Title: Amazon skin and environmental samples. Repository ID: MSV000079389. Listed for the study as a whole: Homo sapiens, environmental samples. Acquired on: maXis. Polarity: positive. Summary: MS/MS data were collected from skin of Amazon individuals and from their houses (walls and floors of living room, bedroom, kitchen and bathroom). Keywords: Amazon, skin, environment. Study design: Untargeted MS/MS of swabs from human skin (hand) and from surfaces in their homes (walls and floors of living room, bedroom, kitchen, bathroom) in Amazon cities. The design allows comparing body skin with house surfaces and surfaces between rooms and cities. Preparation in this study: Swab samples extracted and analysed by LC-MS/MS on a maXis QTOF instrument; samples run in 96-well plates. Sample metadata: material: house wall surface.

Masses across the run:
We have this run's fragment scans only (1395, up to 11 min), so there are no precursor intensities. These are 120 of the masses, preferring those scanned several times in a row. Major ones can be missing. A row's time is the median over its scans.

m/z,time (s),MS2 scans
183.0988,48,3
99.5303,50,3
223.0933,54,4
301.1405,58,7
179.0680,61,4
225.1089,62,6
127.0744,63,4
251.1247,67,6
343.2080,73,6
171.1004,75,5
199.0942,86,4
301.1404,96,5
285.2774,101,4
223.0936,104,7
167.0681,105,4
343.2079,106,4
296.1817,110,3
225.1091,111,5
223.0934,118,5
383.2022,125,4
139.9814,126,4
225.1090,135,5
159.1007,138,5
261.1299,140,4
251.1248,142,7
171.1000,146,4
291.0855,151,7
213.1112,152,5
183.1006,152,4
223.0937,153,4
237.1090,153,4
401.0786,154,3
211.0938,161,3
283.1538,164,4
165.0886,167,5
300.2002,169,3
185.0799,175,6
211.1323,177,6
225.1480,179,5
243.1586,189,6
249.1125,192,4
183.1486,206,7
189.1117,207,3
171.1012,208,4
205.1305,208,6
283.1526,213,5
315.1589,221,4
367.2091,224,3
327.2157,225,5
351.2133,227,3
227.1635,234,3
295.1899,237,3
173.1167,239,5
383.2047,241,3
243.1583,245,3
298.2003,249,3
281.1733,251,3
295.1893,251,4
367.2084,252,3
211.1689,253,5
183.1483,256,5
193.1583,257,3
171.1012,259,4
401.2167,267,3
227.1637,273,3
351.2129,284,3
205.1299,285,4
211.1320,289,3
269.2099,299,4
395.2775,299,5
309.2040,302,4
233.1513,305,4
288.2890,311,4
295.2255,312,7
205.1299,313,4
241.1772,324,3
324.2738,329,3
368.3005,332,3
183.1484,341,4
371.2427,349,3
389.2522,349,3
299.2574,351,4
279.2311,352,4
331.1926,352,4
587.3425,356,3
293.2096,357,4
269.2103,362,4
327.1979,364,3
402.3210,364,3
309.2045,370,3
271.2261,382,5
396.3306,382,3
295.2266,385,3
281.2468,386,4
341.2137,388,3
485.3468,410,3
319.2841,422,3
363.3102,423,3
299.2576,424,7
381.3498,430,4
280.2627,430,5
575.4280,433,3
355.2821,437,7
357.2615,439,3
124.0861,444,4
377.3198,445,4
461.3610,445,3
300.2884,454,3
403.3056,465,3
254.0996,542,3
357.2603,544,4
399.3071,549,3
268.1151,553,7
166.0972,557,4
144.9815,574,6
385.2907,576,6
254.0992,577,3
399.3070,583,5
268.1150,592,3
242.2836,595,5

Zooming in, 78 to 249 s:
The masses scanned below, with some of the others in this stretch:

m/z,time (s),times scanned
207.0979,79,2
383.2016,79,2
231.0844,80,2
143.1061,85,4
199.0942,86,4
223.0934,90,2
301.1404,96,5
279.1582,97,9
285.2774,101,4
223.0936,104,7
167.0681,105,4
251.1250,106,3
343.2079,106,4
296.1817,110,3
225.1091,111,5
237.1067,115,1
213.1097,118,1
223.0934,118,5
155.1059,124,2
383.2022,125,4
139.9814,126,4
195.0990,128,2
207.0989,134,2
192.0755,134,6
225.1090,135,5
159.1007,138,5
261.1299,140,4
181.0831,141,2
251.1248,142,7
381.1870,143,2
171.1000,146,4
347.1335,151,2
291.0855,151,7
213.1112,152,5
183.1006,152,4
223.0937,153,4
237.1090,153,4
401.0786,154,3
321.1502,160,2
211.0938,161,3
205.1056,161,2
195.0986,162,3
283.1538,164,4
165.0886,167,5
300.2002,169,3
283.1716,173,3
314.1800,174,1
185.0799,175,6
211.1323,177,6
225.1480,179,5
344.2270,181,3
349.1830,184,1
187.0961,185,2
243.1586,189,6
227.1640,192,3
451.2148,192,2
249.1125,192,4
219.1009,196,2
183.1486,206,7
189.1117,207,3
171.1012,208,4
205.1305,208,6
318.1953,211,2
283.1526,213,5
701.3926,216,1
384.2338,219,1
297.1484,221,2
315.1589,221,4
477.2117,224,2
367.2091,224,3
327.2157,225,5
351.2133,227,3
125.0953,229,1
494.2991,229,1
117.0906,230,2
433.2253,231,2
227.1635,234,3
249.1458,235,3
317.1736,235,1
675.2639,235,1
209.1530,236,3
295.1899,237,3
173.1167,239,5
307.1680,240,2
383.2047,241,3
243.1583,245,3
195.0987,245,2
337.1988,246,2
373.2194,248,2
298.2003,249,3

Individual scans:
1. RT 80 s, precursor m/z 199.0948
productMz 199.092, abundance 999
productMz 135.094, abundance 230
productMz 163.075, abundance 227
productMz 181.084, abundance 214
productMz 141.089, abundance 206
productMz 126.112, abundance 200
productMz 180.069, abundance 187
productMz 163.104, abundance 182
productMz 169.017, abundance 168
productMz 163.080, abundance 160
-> Precursor loses H2O to 181.084. No confident formula. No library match.

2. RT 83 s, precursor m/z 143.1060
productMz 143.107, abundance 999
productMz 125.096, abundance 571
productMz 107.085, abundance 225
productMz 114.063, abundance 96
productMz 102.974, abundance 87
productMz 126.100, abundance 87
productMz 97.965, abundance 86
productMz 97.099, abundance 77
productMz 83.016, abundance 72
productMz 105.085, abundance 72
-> Tentative composition C8H15O2+.

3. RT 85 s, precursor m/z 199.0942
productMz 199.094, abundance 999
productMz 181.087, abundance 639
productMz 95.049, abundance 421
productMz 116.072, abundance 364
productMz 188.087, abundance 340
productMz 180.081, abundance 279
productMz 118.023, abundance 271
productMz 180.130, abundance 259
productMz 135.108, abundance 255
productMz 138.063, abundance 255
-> The ion is C8H16NaO4+. This ion alone may not settle the call. Some main peaks are unassigned, so the spectrum may be mixed.

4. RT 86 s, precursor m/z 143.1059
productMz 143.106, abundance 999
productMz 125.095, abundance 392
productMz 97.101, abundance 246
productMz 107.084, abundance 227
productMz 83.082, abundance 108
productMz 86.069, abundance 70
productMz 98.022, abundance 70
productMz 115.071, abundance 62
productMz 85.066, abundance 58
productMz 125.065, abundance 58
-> The ion is C8H15O2+. A better scan would help confirm this.

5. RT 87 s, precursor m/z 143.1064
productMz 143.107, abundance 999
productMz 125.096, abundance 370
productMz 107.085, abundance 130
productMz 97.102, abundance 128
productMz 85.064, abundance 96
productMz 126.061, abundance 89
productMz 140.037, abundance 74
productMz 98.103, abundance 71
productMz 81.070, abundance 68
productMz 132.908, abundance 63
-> The ion is C8H15O2+.

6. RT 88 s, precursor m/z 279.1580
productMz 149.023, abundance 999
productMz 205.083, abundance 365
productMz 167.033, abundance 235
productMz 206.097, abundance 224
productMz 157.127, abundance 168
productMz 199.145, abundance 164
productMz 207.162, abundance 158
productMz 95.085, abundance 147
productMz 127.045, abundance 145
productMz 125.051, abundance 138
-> The ion is C16H23O4+. A better scan would help confirm this. Some main peaks are unassigned, so the spectrum may be mixed.

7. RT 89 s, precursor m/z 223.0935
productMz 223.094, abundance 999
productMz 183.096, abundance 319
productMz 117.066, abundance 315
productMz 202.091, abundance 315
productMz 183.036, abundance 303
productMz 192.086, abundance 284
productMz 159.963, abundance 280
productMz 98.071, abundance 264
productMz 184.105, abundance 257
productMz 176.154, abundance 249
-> Tentative composition C10H16NaO4+. A better scan would help confirm this.

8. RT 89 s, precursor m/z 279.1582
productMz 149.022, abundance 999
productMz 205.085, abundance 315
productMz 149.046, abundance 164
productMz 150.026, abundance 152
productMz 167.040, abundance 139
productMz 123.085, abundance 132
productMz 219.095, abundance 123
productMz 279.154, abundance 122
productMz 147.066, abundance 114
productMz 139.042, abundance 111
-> Tentative composition C16H23O4+.

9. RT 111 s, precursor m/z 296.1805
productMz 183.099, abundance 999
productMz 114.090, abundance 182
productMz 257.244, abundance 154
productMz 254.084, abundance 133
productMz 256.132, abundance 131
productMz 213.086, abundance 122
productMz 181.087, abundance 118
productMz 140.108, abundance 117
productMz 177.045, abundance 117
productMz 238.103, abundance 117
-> Fragments with one fitting formula: 140.108 C8H14NO+. No confident formula. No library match.

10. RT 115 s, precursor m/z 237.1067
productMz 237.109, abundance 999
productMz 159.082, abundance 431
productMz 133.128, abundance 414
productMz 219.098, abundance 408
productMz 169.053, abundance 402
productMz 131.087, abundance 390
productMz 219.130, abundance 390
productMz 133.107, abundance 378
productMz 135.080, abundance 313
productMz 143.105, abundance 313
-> No confident formula. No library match.

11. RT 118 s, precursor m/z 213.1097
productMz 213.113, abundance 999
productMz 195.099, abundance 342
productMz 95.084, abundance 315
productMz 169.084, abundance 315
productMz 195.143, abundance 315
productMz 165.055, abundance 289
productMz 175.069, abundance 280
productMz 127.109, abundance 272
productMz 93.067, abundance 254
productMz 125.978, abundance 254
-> Precursor loses H2O to 195.099, C3H2O3 to 127.109. No confident formula. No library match.

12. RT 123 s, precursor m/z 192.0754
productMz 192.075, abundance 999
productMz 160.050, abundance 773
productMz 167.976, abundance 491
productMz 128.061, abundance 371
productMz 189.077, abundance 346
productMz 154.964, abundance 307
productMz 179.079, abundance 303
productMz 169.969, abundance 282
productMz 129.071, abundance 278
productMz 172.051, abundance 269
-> Precursor loses CH4O to 160.050. No confident formula. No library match.

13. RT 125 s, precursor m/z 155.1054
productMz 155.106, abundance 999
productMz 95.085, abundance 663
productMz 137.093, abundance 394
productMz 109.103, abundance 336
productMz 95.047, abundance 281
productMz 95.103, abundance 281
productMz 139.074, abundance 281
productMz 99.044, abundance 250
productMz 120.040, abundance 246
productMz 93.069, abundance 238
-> Precursor loses C4H8 to 99.044, C2H4O2 to 95.085. Fragments with one fitting formula: 95.085 C7H11+. No confident formula. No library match.

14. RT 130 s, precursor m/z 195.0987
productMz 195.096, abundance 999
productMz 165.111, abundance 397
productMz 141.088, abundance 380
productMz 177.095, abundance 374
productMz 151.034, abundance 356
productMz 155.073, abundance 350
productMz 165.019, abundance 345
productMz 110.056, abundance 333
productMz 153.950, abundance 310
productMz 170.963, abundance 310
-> No confident formula. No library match.

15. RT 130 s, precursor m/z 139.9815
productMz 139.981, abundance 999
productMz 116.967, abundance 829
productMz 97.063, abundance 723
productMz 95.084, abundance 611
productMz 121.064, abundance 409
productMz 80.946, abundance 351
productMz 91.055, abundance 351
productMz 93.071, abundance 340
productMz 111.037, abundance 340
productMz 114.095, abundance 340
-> No confident formula. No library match.

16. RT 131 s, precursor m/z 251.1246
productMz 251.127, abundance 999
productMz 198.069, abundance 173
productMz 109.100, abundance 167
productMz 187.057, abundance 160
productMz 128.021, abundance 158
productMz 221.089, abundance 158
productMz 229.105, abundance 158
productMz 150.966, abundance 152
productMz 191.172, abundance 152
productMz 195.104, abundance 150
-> Tentative composition C12H20NaO4+. A better scan would help confirm this. Some main peaks are unassigned, so the spectrum may be mixed.

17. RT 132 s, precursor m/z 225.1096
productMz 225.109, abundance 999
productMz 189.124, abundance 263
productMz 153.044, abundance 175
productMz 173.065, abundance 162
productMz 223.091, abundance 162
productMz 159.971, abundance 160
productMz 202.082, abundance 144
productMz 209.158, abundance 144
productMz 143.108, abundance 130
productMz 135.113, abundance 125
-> Fragments with one fitting formula: 143.108 C8H15O2+, 135.113 C5H15N2O2+. No confident formula. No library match.

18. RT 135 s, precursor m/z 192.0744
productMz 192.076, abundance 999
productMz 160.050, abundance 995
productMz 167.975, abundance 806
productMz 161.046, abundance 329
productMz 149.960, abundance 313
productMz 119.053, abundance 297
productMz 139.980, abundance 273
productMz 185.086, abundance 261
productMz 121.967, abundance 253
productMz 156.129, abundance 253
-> No confident formula. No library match.

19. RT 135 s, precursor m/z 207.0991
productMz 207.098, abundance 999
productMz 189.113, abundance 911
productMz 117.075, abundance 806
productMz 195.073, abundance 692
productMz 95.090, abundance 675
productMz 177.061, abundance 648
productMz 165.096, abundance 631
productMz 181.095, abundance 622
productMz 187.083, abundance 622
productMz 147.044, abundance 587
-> Tentative composition C10H16NaO3+. A better scan would help confirm this. Some main peaks are unassigned, so the spectrum may be mixed.

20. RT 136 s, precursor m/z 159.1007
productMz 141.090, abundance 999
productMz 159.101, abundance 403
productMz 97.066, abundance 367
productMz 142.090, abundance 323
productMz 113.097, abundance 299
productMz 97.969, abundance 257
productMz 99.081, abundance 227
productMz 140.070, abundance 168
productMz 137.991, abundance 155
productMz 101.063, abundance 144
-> The ion is C8H15O3+. A better scan would help confirm this. Some main peaks are unassigned, so the spectrum may be mixed.

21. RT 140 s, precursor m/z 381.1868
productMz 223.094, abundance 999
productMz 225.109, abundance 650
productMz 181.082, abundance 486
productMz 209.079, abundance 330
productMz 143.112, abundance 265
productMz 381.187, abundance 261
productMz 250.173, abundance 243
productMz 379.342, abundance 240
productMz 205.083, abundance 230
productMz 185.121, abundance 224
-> No confident formula. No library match.

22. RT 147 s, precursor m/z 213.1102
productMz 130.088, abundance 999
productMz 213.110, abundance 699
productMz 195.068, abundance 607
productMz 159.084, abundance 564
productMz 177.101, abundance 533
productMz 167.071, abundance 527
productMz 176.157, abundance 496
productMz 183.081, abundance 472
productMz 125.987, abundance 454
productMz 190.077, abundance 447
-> No confident formula. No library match.

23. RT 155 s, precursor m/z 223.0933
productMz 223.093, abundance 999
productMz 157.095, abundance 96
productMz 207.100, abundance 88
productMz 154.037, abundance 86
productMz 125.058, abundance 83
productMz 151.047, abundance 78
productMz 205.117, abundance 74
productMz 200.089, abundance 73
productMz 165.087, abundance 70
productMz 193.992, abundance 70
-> Tentative composition C10H16NaO4+. A better scan would help confirm this.

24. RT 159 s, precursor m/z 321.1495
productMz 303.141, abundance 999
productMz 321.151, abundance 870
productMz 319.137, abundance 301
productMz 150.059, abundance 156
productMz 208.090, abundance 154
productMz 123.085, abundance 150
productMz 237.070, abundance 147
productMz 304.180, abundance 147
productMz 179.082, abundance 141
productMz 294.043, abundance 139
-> No confident formula. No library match.

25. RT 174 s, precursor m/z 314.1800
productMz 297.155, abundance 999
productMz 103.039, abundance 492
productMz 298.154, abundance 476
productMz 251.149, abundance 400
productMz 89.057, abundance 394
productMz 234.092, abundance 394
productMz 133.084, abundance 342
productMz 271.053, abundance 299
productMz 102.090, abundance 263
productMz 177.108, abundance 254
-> Fragments with one fitting formula: 103.039 C4H7O3+. No confident formula. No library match.

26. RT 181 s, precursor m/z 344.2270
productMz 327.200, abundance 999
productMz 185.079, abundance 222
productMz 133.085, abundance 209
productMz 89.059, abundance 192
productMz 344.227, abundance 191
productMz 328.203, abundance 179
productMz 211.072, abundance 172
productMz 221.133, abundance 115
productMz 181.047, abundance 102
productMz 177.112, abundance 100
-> [M+NH4]+ of C14H30O8, probably heptaethylene glycol, OCCOCCOCCOCCOCCOCCOCCO. A better scan would help confirm this. (p = 0.78).
Ranked candidates for C14H30O8 [M+NH4]+: 78% heptaethylene glycol, OCCOCCOCCOCCOCCOCCOCCO | 22% other
Peak assignments: 89.059 C4H9O2+ | 177.112 C8H17O4+ | 327.200 C14H31O8+ | 344.227 C14H34NO8+ (precursor)

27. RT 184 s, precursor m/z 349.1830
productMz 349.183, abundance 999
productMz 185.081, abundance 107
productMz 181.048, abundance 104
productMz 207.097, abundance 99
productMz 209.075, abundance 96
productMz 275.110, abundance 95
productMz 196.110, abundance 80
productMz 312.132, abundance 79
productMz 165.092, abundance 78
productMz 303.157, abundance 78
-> Comes out with scan 26, and the two masses fit one molecule, C14H30O8, as [M+NH4]+ there and [M+Na]+ here. So this ion is probably C14H30NaO8+.

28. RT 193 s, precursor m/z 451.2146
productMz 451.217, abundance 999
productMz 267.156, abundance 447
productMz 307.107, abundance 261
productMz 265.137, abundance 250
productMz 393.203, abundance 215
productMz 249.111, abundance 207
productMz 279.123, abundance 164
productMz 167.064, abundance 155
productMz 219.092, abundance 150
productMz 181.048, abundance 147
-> Tentative composition C25H28FN4O3+. (p = 0.57).
Ranked candidates for C25H27FN4O3 [M+H]+: 20% COc1ccc2nccc(C(O)CN3CCC(NCc4nc5cc(F)ccc5o4)CC3)c2c1 | 80% other
Peak assignments: 181.048 C7H7N3O3+• | 249.111 C12H15N3O3+• | 265.137 C19H18F+ | 267.156 C19H20F+ | 279.123 C16H15N4O+ | 307.107 C18H15N2O3+ | 393.203 C23H27N3O3+• | 451.217 C25H28FN4O3+ (precursor)

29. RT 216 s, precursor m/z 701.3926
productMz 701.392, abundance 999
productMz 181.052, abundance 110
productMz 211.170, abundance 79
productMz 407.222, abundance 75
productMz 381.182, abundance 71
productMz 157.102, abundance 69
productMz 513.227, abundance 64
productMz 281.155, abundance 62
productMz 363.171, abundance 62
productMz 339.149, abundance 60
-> Tentative composition C30H62NaO16+. This ion alone may not settle the call.

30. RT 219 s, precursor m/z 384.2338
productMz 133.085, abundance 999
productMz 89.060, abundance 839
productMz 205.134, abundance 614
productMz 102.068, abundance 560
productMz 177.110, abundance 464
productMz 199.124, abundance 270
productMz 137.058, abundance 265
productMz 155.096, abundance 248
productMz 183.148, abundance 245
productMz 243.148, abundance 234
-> Fragments with one fitting formula: 89.060 C4H9O2+. No confident formula. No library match.

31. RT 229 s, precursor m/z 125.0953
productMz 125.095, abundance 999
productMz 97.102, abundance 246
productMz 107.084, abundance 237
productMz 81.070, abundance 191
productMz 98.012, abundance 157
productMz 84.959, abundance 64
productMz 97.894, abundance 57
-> Precursor loses H2O to 107.084. Fragments with one fitting formula: 97.102 C7H13+, 81.070 C6H9+. No confident formula. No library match.

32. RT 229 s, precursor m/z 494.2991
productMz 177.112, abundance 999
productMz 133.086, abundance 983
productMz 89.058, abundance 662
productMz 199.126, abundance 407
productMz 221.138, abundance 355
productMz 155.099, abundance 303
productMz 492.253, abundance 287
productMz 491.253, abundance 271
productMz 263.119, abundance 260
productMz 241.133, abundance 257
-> No confident formula. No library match.

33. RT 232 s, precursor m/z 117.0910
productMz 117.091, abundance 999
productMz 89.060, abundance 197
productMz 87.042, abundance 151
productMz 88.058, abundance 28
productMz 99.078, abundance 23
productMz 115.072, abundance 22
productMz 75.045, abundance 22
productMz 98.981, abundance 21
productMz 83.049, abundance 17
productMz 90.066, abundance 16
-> The ion is C6H13O2+. A better scan would help confirm this.

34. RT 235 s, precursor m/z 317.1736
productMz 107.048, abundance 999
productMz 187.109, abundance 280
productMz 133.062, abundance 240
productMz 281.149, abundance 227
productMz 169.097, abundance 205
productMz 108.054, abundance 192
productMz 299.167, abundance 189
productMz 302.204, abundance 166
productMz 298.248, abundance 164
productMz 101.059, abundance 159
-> Tentative composition C19H25O4+. A better scan would help confirm this. Some main peaks are unassigned, so the spectrum may be mixed.

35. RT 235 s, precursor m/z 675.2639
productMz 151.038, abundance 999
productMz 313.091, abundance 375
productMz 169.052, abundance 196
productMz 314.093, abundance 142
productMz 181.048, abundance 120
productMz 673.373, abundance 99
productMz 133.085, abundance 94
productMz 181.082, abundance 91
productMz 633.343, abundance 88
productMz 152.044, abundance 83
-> Tentative composition C34H43O14+. (p = 0.57).
Ranked candidates for C34H42O14 [M+H]+: 18% COc1cc(CC(CO)C(CO)Cc2ccc(OC3OC(COC(=O)c4ccc(O)c(OC)c4)C(O)C(O)C3O)c(OC)c2)ccc1O | 82% other
Peak assignments: 133.085 C6H13O3+ | 151.038 C8H7O3+ | 313.091 C14H17O8+

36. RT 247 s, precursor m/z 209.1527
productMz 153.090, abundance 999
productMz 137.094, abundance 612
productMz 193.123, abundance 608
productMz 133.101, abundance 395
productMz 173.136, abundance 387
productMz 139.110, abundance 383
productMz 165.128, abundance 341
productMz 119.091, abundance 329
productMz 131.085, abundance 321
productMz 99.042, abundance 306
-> Precursor loses C4H8 to 153.090. Fragments with one fitting formula: 133.101 C10H13+. No confident formula. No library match.

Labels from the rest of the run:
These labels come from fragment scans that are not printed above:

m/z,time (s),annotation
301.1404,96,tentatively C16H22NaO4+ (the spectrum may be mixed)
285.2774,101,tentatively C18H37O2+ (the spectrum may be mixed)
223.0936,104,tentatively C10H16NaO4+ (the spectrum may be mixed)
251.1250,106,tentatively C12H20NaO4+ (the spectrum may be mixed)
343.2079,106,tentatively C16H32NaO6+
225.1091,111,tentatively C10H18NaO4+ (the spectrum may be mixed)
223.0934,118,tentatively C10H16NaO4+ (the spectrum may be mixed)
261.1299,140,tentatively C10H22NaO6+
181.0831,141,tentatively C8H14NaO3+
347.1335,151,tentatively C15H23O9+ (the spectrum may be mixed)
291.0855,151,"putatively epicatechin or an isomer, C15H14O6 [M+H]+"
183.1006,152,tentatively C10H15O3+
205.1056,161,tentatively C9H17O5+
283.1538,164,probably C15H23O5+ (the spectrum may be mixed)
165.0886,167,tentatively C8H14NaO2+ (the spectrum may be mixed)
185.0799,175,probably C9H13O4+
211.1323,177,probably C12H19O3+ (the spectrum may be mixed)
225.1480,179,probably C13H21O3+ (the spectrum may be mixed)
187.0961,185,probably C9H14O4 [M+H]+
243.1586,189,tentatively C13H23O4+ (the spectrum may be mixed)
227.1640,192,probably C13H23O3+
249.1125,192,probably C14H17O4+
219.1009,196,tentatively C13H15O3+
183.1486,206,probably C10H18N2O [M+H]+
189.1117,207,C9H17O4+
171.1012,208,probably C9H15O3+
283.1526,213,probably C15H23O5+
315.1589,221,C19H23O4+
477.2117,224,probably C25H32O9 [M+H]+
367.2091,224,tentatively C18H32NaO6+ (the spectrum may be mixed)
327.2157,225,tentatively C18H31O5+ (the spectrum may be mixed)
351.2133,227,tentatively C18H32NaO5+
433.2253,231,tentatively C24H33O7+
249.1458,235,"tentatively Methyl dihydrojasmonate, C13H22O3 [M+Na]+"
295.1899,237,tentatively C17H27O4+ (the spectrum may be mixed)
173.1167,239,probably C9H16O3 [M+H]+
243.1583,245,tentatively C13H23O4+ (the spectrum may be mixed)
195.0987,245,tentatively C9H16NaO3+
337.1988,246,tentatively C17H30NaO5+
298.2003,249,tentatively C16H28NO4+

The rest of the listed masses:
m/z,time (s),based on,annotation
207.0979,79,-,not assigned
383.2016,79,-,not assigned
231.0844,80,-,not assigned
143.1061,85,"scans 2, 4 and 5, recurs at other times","tentatively C8H15O2+ (perhaps background, or a peak's tail)"
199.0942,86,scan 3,probably C8H16NaO4+ (the spectrum may be mixed)
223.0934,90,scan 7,tentatively C10H16NaO4+
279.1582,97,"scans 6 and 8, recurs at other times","probably C16H23O4+ (the spectrum may be mixed) (perhaps background, or a peak's tail)"
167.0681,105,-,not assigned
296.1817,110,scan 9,not assigned
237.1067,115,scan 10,not assigned
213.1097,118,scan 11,not assigned
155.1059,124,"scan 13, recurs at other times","not assigned (perhaps background, or a peak's tail)"
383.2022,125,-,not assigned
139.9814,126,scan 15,not assigned
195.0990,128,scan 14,not assigned
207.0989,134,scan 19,tentatively C10H16NaO3+ (the spectrum may be mixed)
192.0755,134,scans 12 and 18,not assigned
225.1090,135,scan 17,not assigned
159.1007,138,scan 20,probably C8H15O3+ (the spectrum may be mixed)
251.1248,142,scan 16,tentatively C12H20NaO4+ (the spectrum may be mixed)
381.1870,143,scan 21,not assigned
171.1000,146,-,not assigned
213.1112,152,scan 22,not assigned
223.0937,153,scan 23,tentatively C10H16NaO4+
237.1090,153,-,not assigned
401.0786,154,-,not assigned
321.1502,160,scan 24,not assigned
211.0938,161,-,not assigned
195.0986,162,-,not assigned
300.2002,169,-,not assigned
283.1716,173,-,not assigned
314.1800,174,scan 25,not assigned
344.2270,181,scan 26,"likely heptaethylene glycol, C14H30O8 [M+NH4]+, usually a lab contaminant"
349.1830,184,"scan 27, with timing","probably [M+Na]+ of the molecule that gives 344.2270 (likely heptaethylene glycol), usually a lab contaminant"
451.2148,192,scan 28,tentatively C25H28FN4O3+
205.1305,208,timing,probably [M+Na]+ of the molecule that gives 183.1486 (C10H18N2O)
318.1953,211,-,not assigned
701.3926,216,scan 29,tentatively C30H62NaO16+
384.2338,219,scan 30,not assigned
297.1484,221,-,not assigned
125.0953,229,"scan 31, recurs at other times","not assigned (perhaps background, or a peak's tail)"
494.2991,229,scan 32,not assigned
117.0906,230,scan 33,probably C6H13O2+
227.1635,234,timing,probably [M+H]+ of the molecule that gives 249.1458 (tentatively Methyl dihydrojasmonate)
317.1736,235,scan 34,tentatively C19H25O4+ (the spectrum may be mixed)
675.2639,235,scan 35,tentatively C34H43O14+
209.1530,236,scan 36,not assigned
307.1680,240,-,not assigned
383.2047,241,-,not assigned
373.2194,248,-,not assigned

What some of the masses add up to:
- At 181 s, 2 masses probably come from one molecule, likely heptaethylene glycol (C14H30O8), usually a lab contaminant: 344.2270 [M+NH4]+ and 349.1830 [M+Na]+.
- At 206 s, 2 masses probably come from one molecule, C10H18N2O: 183.1486 [M+H]+ and 205.1305 [M+Na]+.
- At 235 s, 2 masses probably come from one molecule, tentatively Methyl dihydrojasmonate (C13H22O3): 249.1458 [M+Na]+ and 227.1635 [M+H]+.